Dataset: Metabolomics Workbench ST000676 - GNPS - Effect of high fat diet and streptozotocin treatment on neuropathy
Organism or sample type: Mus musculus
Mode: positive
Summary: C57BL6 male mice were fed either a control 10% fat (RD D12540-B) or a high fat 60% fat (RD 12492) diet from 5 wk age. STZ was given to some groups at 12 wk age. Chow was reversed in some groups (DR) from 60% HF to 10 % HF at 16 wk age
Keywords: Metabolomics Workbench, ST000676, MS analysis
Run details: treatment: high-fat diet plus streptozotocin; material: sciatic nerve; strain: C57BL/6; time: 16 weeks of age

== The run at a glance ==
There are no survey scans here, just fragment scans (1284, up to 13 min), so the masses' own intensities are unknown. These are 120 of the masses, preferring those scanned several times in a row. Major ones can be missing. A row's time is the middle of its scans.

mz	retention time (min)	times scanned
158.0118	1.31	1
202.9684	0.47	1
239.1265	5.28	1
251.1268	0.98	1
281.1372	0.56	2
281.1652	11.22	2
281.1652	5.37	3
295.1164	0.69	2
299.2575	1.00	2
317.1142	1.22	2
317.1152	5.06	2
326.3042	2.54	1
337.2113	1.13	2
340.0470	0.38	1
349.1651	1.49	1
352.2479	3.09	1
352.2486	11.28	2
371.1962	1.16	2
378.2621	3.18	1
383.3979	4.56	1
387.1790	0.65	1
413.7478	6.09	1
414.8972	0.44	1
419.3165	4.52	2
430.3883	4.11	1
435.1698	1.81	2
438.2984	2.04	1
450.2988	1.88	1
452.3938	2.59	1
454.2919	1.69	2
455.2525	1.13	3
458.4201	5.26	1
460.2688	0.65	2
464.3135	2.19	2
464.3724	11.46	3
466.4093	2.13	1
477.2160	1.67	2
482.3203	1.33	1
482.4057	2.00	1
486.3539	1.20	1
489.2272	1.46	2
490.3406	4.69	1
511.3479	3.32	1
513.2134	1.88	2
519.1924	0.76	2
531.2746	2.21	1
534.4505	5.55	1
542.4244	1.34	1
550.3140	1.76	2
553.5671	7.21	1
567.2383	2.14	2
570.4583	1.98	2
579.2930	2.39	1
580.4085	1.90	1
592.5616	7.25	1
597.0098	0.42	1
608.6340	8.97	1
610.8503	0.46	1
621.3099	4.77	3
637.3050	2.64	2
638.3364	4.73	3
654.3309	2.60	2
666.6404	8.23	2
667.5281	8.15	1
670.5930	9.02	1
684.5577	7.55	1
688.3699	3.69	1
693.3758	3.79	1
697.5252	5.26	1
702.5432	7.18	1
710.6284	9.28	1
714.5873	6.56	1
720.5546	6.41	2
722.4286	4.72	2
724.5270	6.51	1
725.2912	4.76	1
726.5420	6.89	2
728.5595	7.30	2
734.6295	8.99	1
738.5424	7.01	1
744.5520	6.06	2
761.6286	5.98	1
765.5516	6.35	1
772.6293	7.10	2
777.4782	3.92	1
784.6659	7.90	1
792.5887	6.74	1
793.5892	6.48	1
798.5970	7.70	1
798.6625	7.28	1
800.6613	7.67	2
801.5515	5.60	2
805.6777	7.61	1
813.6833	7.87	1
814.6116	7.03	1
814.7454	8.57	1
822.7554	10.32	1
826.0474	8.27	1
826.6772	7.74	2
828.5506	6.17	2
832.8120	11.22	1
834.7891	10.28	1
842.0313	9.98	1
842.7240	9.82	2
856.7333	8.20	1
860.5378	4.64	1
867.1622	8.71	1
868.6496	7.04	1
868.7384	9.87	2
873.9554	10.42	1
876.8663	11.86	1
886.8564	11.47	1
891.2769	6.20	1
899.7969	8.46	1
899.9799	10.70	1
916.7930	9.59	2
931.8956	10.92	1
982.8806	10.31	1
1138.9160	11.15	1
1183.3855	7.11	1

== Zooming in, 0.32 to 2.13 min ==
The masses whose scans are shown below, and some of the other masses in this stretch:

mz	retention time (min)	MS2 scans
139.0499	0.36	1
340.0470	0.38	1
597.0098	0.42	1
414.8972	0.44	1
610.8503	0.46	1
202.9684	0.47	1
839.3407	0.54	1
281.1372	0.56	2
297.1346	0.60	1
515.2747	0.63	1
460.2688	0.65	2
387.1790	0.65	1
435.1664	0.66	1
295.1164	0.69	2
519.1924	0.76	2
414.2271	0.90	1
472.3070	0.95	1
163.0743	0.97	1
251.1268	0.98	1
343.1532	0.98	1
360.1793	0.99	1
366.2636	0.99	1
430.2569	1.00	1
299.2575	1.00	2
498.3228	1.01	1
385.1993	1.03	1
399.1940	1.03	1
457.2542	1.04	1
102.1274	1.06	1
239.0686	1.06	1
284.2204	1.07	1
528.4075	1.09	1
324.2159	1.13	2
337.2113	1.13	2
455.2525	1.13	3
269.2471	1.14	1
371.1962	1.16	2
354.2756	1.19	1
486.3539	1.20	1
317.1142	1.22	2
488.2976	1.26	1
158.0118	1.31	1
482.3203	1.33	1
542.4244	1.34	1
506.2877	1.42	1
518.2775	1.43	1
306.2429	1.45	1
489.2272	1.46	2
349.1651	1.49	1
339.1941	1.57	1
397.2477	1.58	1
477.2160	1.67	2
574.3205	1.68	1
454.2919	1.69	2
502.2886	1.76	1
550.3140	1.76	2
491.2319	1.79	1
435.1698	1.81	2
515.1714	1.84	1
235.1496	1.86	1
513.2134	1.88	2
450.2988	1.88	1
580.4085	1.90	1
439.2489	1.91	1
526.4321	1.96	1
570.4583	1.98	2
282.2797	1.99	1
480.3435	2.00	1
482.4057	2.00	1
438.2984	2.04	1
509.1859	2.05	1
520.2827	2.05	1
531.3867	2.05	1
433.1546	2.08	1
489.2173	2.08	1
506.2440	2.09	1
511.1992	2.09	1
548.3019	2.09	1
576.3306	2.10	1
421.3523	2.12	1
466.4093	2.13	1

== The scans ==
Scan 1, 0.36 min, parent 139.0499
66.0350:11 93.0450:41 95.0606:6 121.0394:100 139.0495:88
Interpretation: [M+H]+ of Urocanic acid (C6H6N2O2); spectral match. O=C(O)C=Cc1cnc[nH]1. Belongs to Organoheterocyclic compounds / Azoles.
Peaks: 93.0450 = C5H5N2+; 95.0606 = C5H7N2+; 121.0394 = C6H5N2O+; 139.0495 = C6H7N2O2+ (precursor)

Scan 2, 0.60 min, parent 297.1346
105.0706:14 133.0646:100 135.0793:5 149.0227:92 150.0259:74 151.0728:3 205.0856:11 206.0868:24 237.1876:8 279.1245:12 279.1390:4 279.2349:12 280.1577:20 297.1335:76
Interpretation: Likely formula C15H20O6 ([M+H]+, ion C15H21O6+). Class: Benzene and substituted derivatives.
Peaks: 105.0706 = C8H9+; 133.0646 = C9H9O+; 135.0793 = C9H11O+; 149.0227 = C8H5O3+; 205.0856 = C12H13O3+; 297.1335 = C15H21O6+ (precursor)

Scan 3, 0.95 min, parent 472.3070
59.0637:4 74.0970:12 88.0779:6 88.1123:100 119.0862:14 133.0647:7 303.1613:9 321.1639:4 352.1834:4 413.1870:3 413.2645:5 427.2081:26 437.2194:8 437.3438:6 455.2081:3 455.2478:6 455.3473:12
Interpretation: Fragments with one fitting formula: 119.0862 C9H11+, 88.1123 C5H14N+, 74.0970 C4H12N+. Formula candidates: C28H42NO5+, score 0.15.

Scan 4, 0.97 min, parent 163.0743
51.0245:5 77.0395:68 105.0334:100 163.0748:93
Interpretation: Likely formula C10H10O2 ([M+H]+, ion C10H11O2+). A better scan would help confirm this.
Chance of each structure for C10H10O2 [M+H]+: [6-(2-methoxyethenyl)cyclohexa-2,4-dien-1-ylidene]methanone, COC=CC1C=CC=CC1=C=O, p=10%; 1-(7-methoxycyclohepta-1,3,4,6-tetraen-1-yl)ethanone, COC1=CC=C=CC=C1C(C)=O, p=9%; Benzoylacetone, CC(=O)CC(=O)c1ccccc1, p=7%; cyclopropyl benzoate, O=C(OC1CC1)c1ccccc1, p=3%; none of these, p=71%
Peaks: 105.0334 = C7H5O+; 163.0748 = C10H11O2+ (precursor)

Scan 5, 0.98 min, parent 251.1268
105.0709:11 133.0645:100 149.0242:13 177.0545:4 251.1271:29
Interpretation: Likely formula C14H18O4 ([M+H]+, ion C14H19O4+). A better scan would help confirm this.
Chance of each structure for C14H18O4 [M+H]+: 2-methylpropanoyloxymethyl 4-ethylbenzoate, CCc1ccc(C(=O)OCOC(=O)C(C)C)cc1, p=11%; none of these, p=89%
Peaks: 133.0645 = C9H9O+; 251.1271 = C14H19O4+ (precursor)

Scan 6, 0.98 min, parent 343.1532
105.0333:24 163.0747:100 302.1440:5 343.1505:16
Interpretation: [M+H]+ of C20H22O5; best candidate, uncertain: Di(propylene glycol) dibenzoate, CC(COCC(C)OC(=O)c1ccccc1)OC(=O)c1ccccc1. Class: Benzene and substituted derivatives.
Chance of each structure for C20H22O5 [M+H]+: Di(propylene glycol) dibenzoate, CC(COCC(C)OC(=O)c1ccccc1)OC(=O)c1ccccc1, p=69%; 2-(2-benzoyloxypropoxy)propyl benzoate, CC(COC(=O)c1ccccc1)OCC(C)OC(=O)c1ccccc1, p=9%; 3-(3-benzoyloxypropoxy)propyl benzoate, O=C(OCCCOCCCOC(=O)c1ccccc1)c1ccccc1, p=8%; 2-(1-benzoyloxypropan-2-yloxy)propyl benzoate, CC(COC(=O)c1ccccc1)OC(C)COC(=O)c1ccccc1, p=8%; none of these, p=6%
Peaks: 105.0333 = C7H5O+; 163.0747 = C10H11O2+; 343.1505 = C20H23O5+ (precursor)

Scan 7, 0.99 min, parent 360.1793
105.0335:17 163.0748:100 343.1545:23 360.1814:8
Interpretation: Elutes with scan 6, and together they fit one molecule, C20H22O5, as [M+H]+ there and [M+NH4]+ here. [M+NH4]+ of C20H22O5; a weak lead is Di(propylene glycol) dibenzoate, CC(COCC(C)OC(=O)c1ccccc1)OC(=O)c1ccccc1 or something close to it.
Chance of each structure for C20H22O5 [M+NH4]+: Di(propylene glycol) dibenzoate, CC(COCC(C)OC(=O)c1ccccc1)OC(=O)c1ccccc1, p=40%; 3-(3-benzoyloxypropoxy)propyl benzoate, O=C(OCCCOCCCOC(=O)c1ccccc1)c1ccccc1, p=8%; 2-(2-benzoyloxypropoxy)propyl benzoate, CC(COC(=O)c1ccccc1)OCC(C)OC(=O)c1ccccc1, p=4%; 2-(1-benzoyloxypropan-2-yloxy)propyl benzoate, CC(COC(=O)c1ccccc1)OC(C)COC(=O)c1ccccc1, p=3%; none of these, p=45%
Peaks: 105.0335 = C7H5O+; 163.0748 = C10H11O2+; 343.1545 = C20H23O5+; 360.1814 = C20H26NO5+ (precursor)

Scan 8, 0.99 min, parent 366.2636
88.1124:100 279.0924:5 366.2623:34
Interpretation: Best ion formula, uncertain: C21H36NO4+.
Peaks: 88.1124 = C5H14N+; 366.2623 = C21H36NO4+ (precursor)

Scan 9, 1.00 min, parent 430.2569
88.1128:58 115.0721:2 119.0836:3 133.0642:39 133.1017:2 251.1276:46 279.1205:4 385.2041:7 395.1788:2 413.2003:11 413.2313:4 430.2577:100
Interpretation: Fragments with one fitting formula: 88.1128 C5H14N+. Formula candidates: C25H36NO5+, score 0.20.

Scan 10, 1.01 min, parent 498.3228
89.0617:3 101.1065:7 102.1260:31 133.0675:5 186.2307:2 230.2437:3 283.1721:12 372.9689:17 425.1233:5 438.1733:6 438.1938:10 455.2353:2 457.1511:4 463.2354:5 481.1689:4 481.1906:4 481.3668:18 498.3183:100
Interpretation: Fragments with one fitting formula: 101.1065 C5H13N2+.

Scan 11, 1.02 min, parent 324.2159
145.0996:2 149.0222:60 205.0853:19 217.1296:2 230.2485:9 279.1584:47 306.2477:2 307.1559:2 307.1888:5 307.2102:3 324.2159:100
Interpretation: Ion formula C18H30NO4+; adduct and structure open. A better scan would help confirm this.
Peaks: 149.0222 = C8H5O3+; 279.1584 = C16H23O4+; 307.1888 = C18H27O4+; 324.2159 = C18H30NO4+ (precursor)

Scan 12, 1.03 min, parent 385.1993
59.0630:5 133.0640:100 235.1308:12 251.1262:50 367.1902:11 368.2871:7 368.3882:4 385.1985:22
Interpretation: Formula candidates: C21H30NaO5+, score 0.12.

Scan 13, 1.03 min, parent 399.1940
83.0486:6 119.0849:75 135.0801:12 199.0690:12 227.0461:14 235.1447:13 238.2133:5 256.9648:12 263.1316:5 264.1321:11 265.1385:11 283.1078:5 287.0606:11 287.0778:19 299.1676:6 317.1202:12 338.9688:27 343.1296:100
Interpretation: Neutral losses: C4H8 to 343.1296. Fragments with one fitting formula: 119.0849 C9H11+.

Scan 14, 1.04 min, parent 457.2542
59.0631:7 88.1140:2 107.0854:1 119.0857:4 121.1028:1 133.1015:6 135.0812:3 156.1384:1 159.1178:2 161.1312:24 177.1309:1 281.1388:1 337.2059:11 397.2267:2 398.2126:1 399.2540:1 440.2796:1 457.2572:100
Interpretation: Fragments with one fitting formula: 156.1384 C9H18NO+, 133.1015 C10H13+, 119.0857 C9H11+.

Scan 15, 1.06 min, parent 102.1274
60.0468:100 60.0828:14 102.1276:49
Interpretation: Best ion formula, uncertain: C6H16N+.

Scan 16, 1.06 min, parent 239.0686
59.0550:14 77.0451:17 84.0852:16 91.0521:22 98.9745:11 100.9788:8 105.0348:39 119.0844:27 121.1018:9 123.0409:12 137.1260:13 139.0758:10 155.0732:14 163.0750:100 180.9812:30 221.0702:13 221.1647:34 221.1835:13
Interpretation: Fragments with one fitting formula: 139.0758 C8H11O2+.

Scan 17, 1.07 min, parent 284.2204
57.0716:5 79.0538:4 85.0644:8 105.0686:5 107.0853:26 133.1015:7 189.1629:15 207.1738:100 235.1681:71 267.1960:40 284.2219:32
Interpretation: [M+NH4]+ of C16H26O3; best candidate, uncertain: Juvabione, COC(=O)C1=CCC(C(C)CC(=O)CC(C)C)CC1. Class: Prenol lipids.
Chance of each structure for C16H26O3 [M+NH4]+: Juvabione, COC(=O)C1=CCC(C(C)CC(=O)CC(C)C)CC1, p=51%; none of these, p=49%
Peaks: 85.0644 = C5H9O+; 107.0853 = C8H11+; 133.1015 = C10H13+; 189.1629 = C14H21+; 207.1738 = C14H23O+; 235.1681 = C15H23O2+; 267.1960 = C16H27O3+; 284.2219 = C16H30NO3+ (precursor)

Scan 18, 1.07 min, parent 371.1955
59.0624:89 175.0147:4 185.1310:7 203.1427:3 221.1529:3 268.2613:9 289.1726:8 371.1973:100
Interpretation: Best ion formula, uncertain: C21H27N2O4+. This ion alone may not settle the call.

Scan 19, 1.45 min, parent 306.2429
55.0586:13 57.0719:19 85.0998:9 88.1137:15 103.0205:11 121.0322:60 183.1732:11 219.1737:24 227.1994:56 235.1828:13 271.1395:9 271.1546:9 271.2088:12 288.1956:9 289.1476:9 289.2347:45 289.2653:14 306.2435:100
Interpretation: Best ion formula, uncertain: C19H32NO2+.

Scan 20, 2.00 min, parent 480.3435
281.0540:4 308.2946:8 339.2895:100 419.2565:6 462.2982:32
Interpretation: Best ion formula, uncertain: C24H51NO6P+.
Peaks: 308.2946 = C20H38NO+; 339.2895 = C21H39O3+

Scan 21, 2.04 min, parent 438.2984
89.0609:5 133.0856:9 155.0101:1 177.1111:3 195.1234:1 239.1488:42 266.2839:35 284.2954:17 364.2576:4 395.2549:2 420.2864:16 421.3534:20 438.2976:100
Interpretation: Best ion formula, uncertain: C21H45NO6P+.
Peaks: 266.2839 = C18H36N+; 284.2954 = C18H38NO+; 420.2864 = C21H43NO5P+; 438.2976 = C21H45NO6P+ (precursor)

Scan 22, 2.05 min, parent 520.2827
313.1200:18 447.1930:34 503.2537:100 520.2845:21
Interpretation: Neutral losses: NH3 to 503.2537.

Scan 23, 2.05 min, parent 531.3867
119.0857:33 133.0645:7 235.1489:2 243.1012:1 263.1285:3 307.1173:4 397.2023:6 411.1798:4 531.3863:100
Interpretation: Likely formula C27H56O8 ([M+Na]+, ion C27H56NaO8+). Class: Organooxygen compounds. This ion alone may not settle the call.
Peaks: 119.0857 = C9H11+; 133.0645 = C9H9O+; 531.3863 = C27H56NaO8+ (precursor)

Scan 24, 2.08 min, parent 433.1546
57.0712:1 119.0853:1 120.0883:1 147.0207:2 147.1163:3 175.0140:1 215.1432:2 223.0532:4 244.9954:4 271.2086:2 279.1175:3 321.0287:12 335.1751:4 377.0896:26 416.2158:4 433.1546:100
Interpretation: Neutral losses: C4H8 to 377.0896. Fragments with one fitting formula: 147.1163 C11H15+, 119.0853 C9H11+.

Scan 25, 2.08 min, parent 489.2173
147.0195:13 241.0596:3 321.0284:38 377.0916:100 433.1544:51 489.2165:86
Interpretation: Best ion formula, uncertain: C23H39O7P2+. This ion alone may not settle the call.
Peaks: 147.0195 = C5H8O3P+; 321.0284 = C11H15O7P2+; 377.0916 = C15H23O7P2+; 433.1544 = C19H31O7P2+; 489.2165 = C23H39O7P2+ (precursor)

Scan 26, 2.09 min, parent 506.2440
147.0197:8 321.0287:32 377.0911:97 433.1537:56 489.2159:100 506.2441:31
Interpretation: Likely formula C23H38O7P2 ([M+NH4]+, ion C23H42NO7P2+).
Chance of each structure for C23H38O7P2 [M+NH4]+: CC(C)(C)c1cc(C(C)(C)C)c(OP2OCC3(CO2)COP(=O)(O)OC3)c(C(C)(C)C)c1 (in silico), p=18%; none of these, p=82%
Peaks: 147.0197 = C5H8O3P+; 321.0287 = C11H15O7P2+; 377.0911 = C15H23O7P2+; 433.1537 = C19H31O7P2+; 489.2159 = C23H39O7P2+; 506.2441 = C23H42NO7P2+ (precursor)

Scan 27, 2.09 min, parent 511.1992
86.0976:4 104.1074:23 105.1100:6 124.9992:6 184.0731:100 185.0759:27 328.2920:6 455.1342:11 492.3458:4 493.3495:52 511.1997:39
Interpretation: Appears at about the same time as scan 26, and the two masses fit one molecule, C23H38O7P2, as [M+NH4]+ there and [M+Na]+ here. Without that clue: Neutral losses: C4H8 to 455.1342. Fragments with one fitting formula: 104.1074 C5H14NO+. Often a marker: 104.1074 (choline); isomers are possible.

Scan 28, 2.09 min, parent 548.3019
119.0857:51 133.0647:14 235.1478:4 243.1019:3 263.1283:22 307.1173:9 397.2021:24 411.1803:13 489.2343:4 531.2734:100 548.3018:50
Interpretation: Likely formula C33H38O6 ([M+NH4]+, ion C33H42NO6+).
Peaks: 119.0857 = C9H11+; 133.0647 = C9H9O+; 235.1478 = C18H19+; 263.1283 = C15H19O4+; 307.1173 = C16H19O6+; 397.2021 = C24H29O5+; 411.1803 = C24H27O6+; 531.2734 = C33H39O6+; 548.3018 = C33H42NO6+ (precursor)

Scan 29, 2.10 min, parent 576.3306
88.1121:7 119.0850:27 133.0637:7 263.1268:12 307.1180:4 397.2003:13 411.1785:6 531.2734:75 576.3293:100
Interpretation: Best ion formula, uncertain: C28H51NO9P+. This ion alone may not settle the call.
Peaks: 88.1121 = C5H14N+; 119.0850 = C9H11+; 133.0637 = C9H9O+; 263.1268 = C15H19O4+; 307.1180 = C16H19O6+; 411.1785 = C17H32O9P+; 531.2734 = C26H44O9P+; 576.3293 = C28H51NO9P+ (precursor)

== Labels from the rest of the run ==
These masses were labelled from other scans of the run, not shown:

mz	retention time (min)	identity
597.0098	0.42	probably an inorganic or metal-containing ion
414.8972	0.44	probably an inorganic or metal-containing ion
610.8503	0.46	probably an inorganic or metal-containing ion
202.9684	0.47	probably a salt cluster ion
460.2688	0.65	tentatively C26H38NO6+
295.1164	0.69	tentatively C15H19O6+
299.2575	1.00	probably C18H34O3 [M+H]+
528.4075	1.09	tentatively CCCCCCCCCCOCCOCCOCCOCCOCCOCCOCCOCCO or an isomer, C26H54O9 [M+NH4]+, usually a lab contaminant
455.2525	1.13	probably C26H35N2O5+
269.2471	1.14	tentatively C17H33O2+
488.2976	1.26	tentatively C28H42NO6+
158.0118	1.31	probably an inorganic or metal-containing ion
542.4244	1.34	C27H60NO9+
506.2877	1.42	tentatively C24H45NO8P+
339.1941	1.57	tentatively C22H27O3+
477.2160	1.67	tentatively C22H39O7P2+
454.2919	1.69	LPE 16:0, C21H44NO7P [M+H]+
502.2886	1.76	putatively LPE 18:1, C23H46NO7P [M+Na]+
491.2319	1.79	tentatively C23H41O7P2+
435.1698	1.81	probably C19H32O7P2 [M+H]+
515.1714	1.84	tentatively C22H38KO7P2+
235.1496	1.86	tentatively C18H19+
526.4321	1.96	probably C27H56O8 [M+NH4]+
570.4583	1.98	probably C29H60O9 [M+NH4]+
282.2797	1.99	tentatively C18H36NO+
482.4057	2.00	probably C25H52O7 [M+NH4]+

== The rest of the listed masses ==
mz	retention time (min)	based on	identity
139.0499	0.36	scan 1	putatively Urocanic acid, C6H6N2O2 [M+H]+
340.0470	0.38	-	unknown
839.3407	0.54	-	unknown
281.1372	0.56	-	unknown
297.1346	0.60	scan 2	probably C15H20O6 [M+H]+
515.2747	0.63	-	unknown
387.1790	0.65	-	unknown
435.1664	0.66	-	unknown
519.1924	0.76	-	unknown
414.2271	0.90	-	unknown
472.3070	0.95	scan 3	unknown
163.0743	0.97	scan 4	probably C10H10O2 [M+H]+
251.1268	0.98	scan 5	probably C14H18O4 [M+H]+
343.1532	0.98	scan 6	tentatively Di(propylene glycol) dibenzoate, C20H22O5 [M+H]+, usually a lab contaminant
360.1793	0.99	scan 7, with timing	probably [M+NH4]+ of the molecule that gives 343.1532 (tentatively Di(propylene glycol) dibenzoate), usually a lab contaminant
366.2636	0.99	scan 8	tentatively C21H36NO4+
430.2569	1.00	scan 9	unknown
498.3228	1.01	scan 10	unknown
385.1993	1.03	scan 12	unknown
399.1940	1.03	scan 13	unknown
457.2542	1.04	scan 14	unknown
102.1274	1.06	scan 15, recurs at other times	tentatively C6H16N+ (perhaps background, or a peak's tail)
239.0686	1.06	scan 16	unknown
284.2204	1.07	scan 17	tentatively Juvabione, C16H26O3 [M+NH4]+
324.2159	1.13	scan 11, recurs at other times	probably C18H30NO4+ (perhaps background, or a peak's tail)
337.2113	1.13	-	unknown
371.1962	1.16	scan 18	tentatively C21H27N2O4+
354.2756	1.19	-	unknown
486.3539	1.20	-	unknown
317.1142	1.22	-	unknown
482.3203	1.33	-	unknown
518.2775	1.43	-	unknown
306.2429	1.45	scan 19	tentatively C19H32NO2+
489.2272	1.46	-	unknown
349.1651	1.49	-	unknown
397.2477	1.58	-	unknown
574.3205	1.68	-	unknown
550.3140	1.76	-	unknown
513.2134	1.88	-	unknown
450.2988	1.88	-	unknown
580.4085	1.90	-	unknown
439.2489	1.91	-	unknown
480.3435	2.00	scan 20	tentatively C24H51NO6P+
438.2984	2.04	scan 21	tentatively C21H45NO6P+
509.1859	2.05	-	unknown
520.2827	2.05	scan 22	unknown
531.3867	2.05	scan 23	probably C27H56O8 [M+Na]+
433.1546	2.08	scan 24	unknown
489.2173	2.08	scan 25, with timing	probably [M+H]+ of the molecule that gives 506.2440 (C23H38O7P2)
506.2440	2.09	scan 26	probably C23H38O7P2 [M+NH4]+
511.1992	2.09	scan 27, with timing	probably [M+Na]+ of the molecule that gives 506.2440 (C23H38O7P2)
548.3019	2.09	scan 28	probably C33H38O6 [M+NH4]+
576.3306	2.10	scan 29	tentatively C28H51NO9P+
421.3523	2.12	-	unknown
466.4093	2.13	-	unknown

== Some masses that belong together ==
- At 0.98 min, 2 masses probably come from one molecule, tentatively Di(propylene glycol) dibenzoate (C20H22O5), usually a lab contaminant: 343.1532 [M+H]+ and 360.1793 [M+NH4]+.
- At 2.09 min, 3 masses probably come from one molecule, C23H38O7P2: 506.2440 [M+NH4]+, 489.2173 [M+H]+ and 511.1992 [M+Na]+.